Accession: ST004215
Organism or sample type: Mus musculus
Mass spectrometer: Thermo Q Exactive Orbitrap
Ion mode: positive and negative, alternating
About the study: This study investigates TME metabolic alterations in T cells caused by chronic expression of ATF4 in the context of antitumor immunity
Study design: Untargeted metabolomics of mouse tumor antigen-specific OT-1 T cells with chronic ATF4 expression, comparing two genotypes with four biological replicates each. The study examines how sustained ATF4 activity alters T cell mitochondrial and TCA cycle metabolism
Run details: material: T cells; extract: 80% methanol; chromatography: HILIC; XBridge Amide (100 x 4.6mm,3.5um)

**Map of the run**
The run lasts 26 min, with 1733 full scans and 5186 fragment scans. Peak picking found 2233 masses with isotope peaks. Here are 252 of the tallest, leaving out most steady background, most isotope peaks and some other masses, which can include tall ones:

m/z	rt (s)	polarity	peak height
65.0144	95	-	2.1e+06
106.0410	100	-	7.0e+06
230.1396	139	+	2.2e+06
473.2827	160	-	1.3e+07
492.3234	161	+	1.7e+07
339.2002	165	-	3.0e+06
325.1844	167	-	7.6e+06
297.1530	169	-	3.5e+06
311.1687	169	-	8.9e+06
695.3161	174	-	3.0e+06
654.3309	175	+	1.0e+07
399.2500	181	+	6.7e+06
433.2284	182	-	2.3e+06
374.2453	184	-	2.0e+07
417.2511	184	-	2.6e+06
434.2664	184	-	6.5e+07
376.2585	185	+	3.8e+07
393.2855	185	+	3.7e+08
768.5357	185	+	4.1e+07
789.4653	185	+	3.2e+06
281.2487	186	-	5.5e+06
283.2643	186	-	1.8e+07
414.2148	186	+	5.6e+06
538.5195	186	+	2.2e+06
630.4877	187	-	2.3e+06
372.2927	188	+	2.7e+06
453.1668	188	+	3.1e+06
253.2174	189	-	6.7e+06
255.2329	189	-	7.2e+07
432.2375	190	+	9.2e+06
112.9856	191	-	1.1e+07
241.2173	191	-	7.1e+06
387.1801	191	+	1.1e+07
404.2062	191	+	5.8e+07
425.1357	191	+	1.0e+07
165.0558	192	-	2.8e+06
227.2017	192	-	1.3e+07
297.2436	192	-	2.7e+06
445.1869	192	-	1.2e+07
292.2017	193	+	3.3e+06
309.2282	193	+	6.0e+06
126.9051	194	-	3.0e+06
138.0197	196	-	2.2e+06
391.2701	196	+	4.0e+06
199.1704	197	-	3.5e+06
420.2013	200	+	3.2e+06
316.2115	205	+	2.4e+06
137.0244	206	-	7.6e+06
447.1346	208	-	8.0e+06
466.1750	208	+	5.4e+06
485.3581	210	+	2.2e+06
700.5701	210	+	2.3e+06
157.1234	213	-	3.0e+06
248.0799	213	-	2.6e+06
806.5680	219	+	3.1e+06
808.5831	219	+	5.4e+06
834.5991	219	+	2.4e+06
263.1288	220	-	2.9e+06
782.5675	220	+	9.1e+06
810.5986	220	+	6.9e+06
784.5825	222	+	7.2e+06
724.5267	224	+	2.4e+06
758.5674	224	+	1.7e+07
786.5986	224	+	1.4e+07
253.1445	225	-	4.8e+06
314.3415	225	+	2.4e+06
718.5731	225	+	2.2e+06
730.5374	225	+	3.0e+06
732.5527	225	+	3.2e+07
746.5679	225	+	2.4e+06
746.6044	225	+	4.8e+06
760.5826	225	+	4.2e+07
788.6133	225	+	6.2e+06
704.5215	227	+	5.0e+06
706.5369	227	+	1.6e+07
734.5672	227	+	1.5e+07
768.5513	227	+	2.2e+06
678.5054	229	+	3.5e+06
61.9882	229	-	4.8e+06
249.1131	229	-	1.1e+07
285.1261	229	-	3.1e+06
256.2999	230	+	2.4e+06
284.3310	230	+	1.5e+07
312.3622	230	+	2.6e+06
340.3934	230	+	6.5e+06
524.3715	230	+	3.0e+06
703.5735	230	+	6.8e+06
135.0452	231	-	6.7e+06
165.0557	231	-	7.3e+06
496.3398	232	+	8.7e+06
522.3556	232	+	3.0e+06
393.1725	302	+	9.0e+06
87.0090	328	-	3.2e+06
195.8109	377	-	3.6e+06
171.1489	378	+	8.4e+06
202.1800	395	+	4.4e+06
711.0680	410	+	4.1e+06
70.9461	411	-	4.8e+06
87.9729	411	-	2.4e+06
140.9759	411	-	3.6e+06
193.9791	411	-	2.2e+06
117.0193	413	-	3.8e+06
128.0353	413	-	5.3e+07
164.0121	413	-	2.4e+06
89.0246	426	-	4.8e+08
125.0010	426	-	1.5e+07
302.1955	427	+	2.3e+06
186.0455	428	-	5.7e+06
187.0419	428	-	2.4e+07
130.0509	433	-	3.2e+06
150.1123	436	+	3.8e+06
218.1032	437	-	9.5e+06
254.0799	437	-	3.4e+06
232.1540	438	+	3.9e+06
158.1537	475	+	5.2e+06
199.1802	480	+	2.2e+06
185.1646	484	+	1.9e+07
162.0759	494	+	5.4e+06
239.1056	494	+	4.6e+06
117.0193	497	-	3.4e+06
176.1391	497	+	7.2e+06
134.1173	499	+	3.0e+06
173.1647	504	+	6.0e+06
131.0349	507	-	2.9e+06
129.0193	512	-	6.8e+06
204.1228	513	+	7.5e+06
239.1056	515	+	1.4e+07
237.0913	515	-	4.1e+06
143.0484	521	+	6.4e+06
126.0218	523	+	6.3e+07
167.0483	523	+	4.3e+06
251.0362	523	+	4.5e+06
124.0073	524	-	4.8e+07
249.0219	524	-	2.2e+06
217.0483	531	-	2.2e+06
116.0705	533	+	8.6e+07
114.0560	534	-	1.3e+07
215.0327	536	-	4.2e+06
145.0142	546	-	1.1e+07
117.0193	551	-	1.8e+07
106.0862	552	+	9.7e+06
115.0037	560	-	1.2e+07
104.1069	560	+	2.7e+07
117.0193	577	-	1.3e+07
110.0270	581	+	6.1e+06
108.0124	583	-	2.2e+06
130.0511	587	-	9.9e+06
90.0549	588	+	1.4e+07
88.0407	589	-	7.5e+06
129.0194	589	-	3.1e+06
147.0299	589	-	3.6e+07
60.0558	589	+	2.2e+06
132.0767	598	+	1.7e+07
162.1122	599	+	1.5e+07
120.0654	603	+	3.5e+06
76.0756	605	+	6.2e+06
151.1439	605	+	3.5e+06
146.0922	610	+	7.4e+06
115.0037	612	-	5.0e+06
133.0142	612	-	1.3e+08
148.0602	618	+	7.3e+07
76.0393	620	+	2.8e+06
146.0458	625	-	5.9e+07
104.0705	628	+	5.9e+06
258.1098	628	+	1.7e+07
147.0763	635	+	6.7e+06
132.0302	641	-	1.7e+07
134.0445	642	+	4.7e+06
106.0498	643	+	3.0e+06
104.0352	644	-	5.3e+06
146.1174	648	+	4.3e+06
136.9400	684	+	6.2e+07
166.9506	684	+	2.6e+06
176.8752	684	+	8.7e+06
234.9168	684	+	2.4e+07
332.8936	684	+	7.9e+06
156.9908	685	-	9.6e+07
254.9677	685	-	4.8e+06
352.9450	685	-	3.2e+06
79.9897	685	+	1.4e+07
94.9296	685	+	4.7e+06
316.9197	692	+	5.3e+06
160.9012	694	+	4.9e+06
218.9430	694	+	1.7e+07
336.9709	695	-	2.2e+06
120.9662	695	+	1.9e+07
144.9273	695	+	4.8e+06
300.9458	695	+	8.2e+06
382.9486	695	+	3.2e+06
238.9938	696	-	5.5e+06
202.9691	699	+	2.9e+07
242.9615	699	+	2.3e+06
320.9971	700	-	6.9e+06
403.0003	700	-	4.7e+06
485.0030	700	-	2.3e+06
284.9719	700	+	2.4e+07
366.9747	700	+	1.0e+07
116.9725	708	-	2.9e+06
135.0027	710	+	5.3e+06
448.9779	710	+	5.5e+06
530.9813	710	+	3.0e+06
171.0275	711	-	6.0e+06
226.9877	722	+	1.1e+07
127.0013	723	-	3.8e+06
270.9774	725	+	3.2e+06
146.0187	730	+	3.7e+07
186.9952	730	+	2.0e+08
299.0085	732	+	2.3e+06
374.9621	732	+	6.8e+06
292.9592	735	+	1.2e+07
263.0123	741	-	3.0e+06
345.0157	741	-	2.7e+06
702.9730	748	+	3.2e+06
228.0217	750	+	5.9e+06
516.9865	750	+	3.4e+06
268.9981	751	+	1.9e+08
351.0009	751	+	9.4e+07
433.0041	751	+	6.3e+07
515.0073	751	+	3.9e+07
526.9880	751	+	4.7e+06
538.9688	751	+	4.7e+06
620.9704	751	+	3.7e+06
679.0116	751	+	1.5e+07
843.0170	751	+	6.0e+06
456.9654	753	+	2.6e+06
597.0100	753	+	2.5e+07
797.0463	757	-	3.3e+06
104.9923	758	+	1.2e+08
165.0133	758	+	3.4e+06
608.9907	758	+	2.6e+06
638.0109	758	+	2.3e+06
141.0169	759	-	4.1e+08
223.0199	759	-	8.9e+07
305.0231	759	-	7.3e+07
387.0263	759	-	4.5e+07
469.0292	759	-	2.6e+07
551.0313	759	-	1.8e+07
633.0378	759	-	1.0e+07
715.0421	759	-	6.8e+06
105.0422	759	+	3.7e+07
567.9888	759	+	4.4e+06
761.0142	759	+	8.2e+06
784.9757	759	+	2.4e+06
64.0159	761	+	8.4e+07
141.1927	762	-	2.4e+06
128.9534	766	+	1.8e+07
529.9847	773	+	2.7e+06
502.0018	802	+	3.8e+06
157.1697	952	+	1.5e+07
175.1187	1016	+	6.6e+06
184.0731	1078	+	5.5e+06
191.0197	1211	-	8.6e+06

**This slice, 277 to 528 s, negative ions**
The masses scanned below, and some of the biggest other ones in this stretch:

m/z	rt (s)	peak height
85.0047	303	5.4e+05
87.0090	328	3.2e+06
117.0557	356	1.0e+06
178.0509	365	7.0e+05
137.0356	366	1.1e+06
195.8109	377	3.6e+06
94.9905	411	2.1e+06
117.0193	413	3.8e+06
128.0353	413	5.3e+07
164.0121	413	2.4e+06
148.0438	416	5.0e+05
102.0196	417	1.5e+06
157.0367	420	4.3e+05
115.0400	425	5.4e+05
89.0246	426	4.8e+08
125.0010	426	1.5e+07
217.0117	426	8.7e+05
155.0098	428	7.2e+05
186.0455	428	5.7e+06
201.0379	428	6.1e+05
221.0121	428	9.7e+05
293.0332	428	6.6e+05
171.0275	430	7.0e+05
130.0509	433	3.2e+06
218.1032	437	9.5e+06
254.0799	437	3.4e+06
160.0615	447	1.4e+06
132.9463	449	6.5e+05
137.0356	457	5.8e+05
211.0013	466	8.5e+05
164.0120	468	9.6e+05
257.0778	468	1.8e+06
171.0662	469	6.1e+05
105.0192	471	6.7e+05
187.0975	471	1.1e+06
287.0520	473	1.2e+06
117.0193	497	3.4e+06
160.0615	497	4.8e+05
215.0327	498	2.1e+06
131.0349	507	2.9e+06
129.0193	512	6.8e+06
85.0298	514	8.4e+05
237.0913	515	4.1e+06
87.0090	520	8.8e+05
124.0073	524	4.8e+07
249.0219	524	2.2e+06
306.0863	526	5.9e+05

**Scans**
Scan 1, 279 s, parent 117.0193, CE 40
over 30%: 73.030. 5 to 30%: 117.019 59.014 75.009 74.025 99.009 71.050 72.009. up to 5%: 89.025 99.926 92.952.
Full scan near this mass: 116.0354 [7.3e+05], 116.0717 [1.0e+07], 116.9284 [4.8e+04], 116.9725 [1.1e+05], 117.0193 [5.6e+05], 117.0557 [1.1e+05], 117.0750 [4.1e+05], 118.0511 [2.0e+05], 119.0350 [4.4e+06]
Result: The ion is C4H5O4-. (p = 1.00).
Peaks:
  117.019: C4H5O4- (precursor)
  99.009: C4H3O3- loss of H2O
  75.009: C2H3O3- loss of C2H2O
  73.030: C3H5O2- loss of CO2
  59.014: C2H3O2- loss of C2H2O2

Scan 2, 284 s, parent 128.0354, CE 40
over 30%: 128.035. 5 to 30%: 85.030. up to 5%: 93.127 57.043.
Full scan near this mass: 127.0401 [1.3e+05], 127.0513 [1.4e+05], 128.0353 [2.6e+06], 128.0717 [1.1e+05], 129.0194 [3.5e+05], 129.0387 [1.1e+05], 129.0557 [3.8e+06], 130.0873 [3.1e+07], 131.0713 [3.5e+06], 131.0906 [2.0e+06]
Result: The ion is C5H6NO3-.

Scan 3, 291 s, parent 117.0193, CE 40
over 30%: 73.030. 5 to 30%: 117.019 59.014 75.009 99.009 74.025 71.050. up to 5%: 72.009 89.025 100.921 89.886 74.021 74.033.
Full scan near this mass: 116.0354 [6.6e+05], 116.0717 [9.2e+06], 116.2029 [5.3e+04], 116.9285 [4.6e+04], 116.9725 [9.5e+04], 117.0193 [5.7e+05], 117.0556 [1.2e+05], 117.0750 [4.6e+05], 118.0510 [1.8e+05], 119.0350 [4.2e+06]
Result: C4H5O4-; most likely C4H6O4 as [M-H]-. No structure assigned. (p = 0.99).
Possible structures for C4H6O4 [M-H]- (probability):
  Succinic acid, O=C(O)CCC(=O)O 0.36
  not listed 0.64
Peaks:
  117.019: C4H5O4- (precursor)
  99.009: C4H3O3- loss of H2O
  75.009: C2H3O3- loss of C2H2O
  73.030: C3H5O2- loss of CO2
  59.014: C2H3O2- loss of C2H2O2

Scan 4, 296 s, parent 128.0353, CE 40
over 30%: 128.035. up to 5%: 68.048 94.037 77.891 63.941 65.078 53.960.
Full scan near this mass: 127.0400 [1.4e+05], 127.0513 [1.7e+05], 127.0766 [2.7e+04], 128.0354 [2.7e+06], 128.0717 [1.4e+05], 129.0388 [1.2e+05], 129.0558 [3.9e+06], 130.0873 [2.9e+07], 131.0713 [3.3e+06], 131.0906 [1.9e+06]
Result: Best ion formula, uncertain: C5H6NO3-.

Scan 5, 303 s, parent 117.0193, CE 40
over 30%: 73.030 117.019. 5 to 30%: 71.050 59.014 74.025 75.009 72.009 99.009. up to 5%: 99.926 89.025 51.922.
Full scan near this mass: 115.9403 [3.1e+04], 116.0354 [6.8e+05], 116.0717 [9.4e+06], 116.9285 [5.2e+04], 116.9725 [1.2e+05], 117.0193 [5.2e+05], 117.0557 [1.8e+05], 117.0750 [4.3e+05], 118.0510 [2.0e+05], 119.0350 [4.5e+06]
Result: The ion is C4H5O4-. (p = 1.00).
Peaks:
  117.019: C4H5O4- (precursor)
  99.009: C4H3O3- loss of H2O
  75.009: C2H3O3- loss of C2H2O
  73.030: C3H5O2- loss of CO2
  59.014: C2H3O2- loss of C2H2O2

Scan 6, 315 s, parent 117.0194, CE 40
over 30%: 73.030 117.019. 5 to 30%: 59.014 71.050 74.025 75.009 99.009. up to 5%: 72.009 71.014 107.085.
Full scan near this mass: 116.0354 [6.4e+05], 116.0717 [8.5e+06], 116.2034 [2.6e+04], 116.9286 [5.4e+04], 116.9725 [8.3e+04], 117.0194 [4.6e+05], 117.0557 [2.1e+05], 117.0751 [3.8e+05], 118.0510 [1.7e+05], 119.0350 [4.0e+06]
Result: [M-H]- of C4H6O4, probably Succinic acid, O=C(O)CCC(=O)O. (p = 0.78) The spectrum may be mixed.
Possible structures for C4H6O4 [M-H]- (probability):
  Succinic acid, O=C(O)CCC(=O)O 0.78
  not listed 0.22
Peaks:
  117.019: C4H5O4- (precursor)
  99.009: C4H3O3- loss of H2O
  75.009: C2H3O3- loss of C2H2O
  73.030: C3H5O2- loss of CO2
  59.014: C2H3O2- acetate or sugar cross-ring ion

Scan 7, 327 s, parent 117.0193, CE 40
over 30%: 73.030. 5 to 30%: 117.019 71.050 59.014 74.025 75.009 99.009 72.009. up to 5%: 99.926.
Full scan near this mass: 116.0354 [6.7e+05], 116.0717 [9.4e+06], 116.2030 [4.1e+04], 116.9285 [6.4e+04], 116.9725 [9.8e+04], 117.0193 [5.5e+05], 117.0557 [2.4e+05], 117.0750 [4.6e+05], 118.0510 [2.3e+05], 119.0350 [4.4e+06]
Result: [M-H]- of C4H6O4, probably Succinic acid, O=C(O)CCC(=O)O. (p = 0.77) The spectrum may be mixed.
Possible structures for C4H6O4 [M-H]- (probability):
  Succinic acid, O=C(O)CCC(=O)O 0.77
  not listed 0.23
Peaks:
  117.019: C4H5O4- (precursor)
  99.009: C4H3O3- loss of H2O
  75.009: C2H3O3- loss of C2H2O
  73.030: C3H5O2- loss of CO2
  59.014: C2H3O2- acetate or sugar cross-ring ion

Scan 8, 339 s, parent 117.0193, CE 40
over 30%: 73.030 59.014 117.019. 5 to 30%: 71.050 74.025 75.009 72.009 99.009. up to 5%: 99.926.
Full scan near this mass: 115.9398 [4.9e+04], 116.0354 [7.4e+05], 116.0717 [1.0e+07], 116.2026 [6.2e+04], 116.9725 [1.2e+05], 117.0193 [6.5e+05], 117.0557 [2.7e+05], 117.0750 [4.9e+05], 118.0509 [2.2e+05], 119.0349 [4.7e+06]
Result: C4H5O4-; most likely C4H6O4 as [M-H]-. No structure assigned. (p = 1.00).
Possible structures for C4H6O4 [M-H]- (probability):
  Succinic acid, O=C(O)CCC(=O)O 0.36
  not listed 0.64
Peaks:
  117.019: C4H5O4- (precursor)
  99.009: C4H3O3- loss of H2O
  75.009: C2H3O3- loss of C2H2O
  73.030: C3H5O2- loss of CO2
  59.014: C2H3O2- loss of C2H2O2

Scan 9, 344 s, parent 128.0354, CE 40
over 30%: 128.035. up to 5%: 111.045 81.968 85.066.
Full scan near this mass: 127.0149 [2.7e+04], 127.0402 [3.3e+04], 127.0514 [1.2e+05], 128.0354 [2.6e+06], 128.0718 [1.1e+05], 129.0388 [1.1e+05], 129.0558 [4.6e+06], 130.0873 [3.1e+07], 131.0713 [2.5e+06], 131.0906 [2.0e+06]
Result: Best ion formula, uncertain: C5H6NO3-.

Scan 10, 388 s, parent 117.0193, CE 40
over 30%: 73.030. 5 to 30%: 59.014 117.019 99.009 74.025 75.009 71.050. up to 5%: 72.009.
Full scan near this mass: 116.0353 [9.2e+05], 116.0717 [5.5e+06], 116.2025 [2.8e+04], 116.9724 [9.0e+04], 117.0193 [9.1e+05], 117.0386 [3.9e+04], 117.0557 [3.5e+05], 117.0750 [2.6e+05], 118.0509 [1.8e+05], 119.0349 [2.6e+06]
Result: [M-H]- of C4H6O4, probably Succinic acid, O=C(O)CCC(=O)O. (p = 0.78).
Possible structures for C4H6O4 [M-H]- (probability):
  Succinic acid, O=C(O)CCC(=O)O 0.78
  not listed 0.22
Peaks:
  117.019: C4H5O4- (precursor)
  99.009: C4H3O3- loss of H2O
  75.009: C2H3O3- loss of C2H2O
  73.030: C3H5O2- loss of CO2
  59.014: C2H3O2- acetate or sugar cross-ring ion

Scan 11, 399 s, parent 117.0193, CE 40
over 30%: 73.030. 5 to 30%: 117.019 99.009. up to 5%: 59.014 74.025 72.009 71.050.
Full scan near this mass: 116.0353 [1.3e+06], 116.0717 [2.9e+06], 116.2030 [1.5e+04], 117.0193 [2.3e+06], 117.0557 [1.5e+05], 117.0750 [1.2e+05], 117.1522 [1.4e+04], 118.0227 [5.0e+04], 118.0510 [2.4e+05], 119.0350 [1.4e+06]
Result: [M-H]- of C4H6O4, probably Succinic acid, O=C(O)CCC(=O)O. (p = 0.78).
Possible structures for C4H6O4 [M-H]- (probability):
  Succinic acid, O=C(O)CCC(=O)O 0.78
  not listed 0.22
Peaks:
  117.019: C4H5O4- (precursor)
  99.009: C4H3O3- loss of H2O
  73.030: C3H5O2- loss of CO2

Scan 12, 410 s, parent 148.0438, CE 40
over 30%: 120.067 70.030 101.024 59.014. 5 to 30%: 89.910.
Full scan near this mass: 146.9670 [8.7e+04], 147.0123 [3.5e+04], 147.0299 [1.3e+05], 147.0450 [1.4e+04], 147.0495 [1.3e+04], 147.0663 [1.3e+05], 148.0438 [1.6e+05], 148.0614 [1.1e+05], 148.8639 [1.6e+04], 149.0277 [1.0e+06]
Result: Best ion formula, uncertain: C5H10NO2S-. A better scan would help confirm this. Some main peaks are unassigned, so the spectrum may be mixed.

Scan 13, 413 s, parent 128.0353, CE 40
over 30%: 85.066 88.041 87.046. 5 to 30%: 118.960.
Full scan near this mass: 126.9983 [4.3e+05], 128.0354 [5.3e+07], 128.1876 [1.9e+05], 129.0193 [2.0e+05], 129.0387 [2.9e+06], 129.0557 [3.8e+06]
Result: The ion is C5H6NO3-. A better scan would help confirm this. Some main peaks are unassigned, so the spectrum may be mixed.

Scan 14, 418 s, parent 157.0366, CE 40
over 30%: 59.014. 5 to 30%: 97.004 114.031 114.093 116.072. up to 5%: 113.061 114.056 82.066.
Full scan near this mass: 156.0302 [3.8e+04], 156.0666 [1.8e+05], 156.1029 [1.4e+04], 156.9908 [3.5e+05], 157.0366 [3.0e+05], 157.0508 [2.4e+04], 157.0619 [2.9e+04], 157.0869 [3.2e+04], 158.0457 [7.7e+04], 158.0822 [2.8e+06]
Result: [M-H]- of C4H6N4O3, probably Allantoin, NC(=O)NC1N=C(O)N=C1O. (p = 0.77) The spectrum may be mixed.
Possible structures for C4H6N4O3 [M-H]- (probability):
  Allantoin, NC(=O)NC1N=C(O)N=C1O 0.77
  (5-hydroxy-2-oxo-1H-imidazol-3-yl)urea, NC(=O)Nn1cc(O)[nH]c1=O 0.03
  not listed 0.20
Peaks:
  114.031: C3H4N3O2- loss of HNCO
  97.004: C3HN2O2- loss of CH4N2O
  59.014: C2H3O2- loss of C2H2N4O

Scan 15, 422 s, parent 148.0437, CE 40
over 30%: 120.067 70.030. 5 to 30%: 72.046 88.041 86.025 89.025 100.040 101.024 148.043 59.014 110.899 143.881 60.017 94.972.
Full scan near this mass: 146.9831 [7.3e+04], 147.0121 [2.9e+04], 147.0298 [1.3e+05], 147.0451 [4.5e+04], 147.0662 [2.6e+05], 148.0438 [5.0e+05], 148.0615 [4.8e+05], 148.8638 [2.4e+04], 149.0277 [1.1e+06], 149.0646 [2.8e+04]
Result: The ion is C5H10NO2S-. (p = 0.94).
Peaks:
  148.043: C5H10NO2S- (precursor)
  100.040: C4H6NO2- loss of CH4S
  88.041: C3H6NO2- loss of C2H4S
  86.025: C3H4NO2- loss of C2H6S
  72.046: C3H6NO- loss of C2H4OS
  70.030: C3H4NO- loss of C2H6OS
  59.014: C2H3O2- loss of C3H7NS

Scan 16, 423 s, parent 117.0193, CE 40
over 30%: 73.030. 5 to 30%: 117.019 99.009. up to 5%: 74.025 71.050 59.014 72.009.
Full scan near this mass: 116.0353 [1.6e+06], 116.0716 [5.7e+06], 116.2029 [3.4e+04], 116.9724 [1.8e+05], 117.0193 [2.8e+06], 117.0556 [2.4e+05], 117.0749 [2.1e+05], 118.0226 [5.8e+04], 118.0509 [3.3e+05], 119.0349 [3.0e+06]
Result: [M-H]- of C4H6O4, probably Succinic acid, O=C(O)CCC(=O)O. (p = 0.78).
Possible structures for C4H6O4 [M-H]- (probability):
  Succinic acid, O=C(O)CCC(=O)O 0.78
  not listed 0.22
Peaks:
  117.019: C4H5O4- (precursor)
  99.009: C4H3O3- loss of H2O
  73.030: C3H5O2- loss of CO2

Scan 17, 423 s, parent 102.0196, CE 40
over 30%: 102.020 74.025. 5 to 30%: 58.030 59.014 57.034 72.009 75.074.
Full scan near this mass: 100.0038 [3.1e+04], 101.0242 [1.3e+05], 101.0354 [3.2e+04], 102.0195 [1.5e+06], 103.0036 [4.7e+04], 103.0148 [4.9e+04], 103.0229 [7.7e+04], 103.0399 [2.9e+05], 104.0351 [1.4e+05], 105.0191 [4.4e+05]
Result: Tentatively N-formylglycine, O=CNCC(=O)O (C3H5NO3, [M-H]-). (p = 0.68).
Possible structures for C3H5NO3 [M-H]- (probability):
  N-formylglycine, O=CNCC(=O)O 0.68
  not listed 0.32
Peaks:
  102.020: C3H4NO3- (precursor)
  74.025: C2H4NO2- loss of CO
  72.009: C2H2NO2- loss of CH2O
  59.014: C2H3O2- loss of HNCO
  58.030: C2H4NO- loss of CO2

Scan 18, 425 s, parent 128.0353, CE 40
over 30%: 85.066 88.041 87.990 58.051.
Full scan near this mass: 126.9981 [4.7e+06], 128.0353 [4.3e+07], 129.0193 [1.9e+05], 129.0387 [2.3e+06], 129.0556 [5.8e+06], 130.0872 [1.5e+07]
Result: The ion is C5H6NO3-. Some main peaks are unassigned, so the spectrum may be mixed.

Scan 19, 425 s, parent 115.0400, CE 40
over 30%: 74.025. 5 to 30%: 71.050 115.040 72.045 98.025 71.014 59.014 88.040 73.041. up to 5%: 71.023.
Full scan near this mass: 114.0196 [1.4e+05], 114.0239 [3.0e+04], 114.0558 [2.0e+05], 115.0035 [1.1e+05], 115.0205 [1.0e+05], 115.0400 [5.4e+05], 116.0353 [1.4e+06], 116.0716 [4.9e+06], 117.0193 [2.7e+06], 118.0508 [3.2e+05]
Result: C5H7O3-; most likely C5H8O3 as [M-H]-. No structure assigned. Some main peaks are unassigned, so the spectrum may be mixed.

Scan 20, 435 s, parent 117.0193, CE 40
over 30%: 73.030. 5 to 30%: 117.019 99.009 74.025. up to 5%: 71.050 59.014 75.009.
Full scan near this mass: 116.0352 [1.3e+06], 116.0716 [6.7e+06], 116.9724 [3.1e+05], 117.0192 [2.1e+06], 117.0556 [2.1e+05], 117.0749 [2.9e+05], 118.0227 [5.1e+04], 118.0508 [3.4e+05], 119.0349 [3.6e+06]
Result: [M-H]- of C4H6O4, probably Succinic acid, O=C(O)CCC(=O)O. (p = 0.78).
Possible structures for C4H6O4 [M-H]- (probability):
  Succinic acid, O=C(O)CCC(=O)O 0.78
  not listed 0.22
Peaks:
  117.019: C4H5O4- (precursor)
  99.009: C4H3O3- loss of H2O
  75.009: C2H3O3- loss of C2H2O
  73.030: C3H5O2- loss of CO2
  59.014: C2H3O2- acetate or sugar cross-ring ion

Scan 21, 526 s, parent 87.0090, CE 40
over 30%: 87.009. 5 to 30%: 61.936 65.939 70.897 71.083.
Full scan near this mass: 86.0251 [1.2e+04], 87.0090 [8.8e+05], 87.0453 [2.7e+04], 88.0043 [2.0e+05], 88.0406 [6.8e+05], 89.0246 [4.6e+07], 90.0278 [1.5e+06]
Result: Reads as inorganic or metal-containing ion. (p = 0.65)

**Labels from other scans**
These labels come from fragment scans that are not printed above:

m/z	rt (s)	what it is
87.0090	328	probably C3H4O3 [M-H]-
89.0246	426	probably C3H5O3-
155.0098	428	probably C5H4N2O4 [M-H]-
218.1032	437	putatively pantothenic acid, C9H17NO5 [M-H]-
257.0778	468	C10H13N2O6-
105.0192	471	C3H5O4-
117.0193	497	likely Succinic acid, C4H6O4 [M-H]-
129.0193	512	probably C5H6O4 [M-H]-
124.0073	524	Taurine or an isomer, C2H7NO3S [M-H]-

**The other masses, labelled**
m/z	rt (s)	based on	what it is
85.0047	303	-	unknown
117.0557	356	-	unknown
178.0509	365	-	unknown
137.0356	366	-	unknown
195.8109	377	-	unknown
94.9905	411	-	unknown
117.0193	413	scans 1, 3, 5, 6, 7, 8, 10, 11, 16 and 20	likely Succinic acid, C4H6O4 [M-H]- (the spectrum may be mixed)
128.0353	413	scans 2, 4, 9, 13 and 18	probably C5H6NO3-
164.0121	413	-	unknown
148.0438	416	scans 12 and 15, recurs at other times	tentatively C5H10NO2S- (the spectrum may be mixed) (perhaps background, or a peak's tail)
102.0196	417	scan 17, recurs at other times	tentatively N-formylglycine, C3H5NO3 [M-H]- (perhaps background, or a peak's tail)
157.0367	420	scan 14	likely Allantoin, C4H6N4O3 [M-H]- (the spectrum may be mixed)
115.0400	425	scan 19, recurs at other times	probably C5H8O3 [M-H]- (the spectrum may be mixed) (perhaps background, or a peak's tail)
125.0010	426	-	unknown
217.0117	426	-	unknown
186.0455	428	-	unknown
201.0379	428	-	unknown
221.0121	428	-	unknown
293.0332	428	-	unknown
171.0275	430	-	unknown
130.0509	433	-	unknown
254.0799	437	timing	probably [M+Cl]- of the molecule that gives 218.1032 (putatively pantothenic acid)
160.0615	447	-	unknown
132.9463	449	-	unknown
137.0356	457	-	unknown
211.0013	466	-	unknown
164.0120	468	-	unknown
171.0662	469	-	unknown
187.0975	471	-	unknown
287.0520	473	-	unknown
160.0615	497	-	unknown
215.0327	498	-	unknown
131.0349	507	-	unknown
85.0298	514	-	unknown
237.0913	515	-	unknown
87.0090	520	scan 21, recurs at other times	probably an inorganic or metal-containing ion (perhaps background, or a peak's tail)
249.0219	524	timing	probably [2M-H]- of the molecule that gives 124.0073 (Taurine or an isomer)
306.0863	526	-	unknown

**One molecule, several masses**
- At 437 s, 2 masses probably come from one molecule, putatively pantothenic acid (C9H17NO5): 218.1032 [M-H]- and 254.0799 [M+Cl]-.
- At 524 s, 2 masses probably come from one molecule, Taurine or an isomer (C2H7NO3S): 124.0073 [M-H]- and 249.0219 [2M-H]-.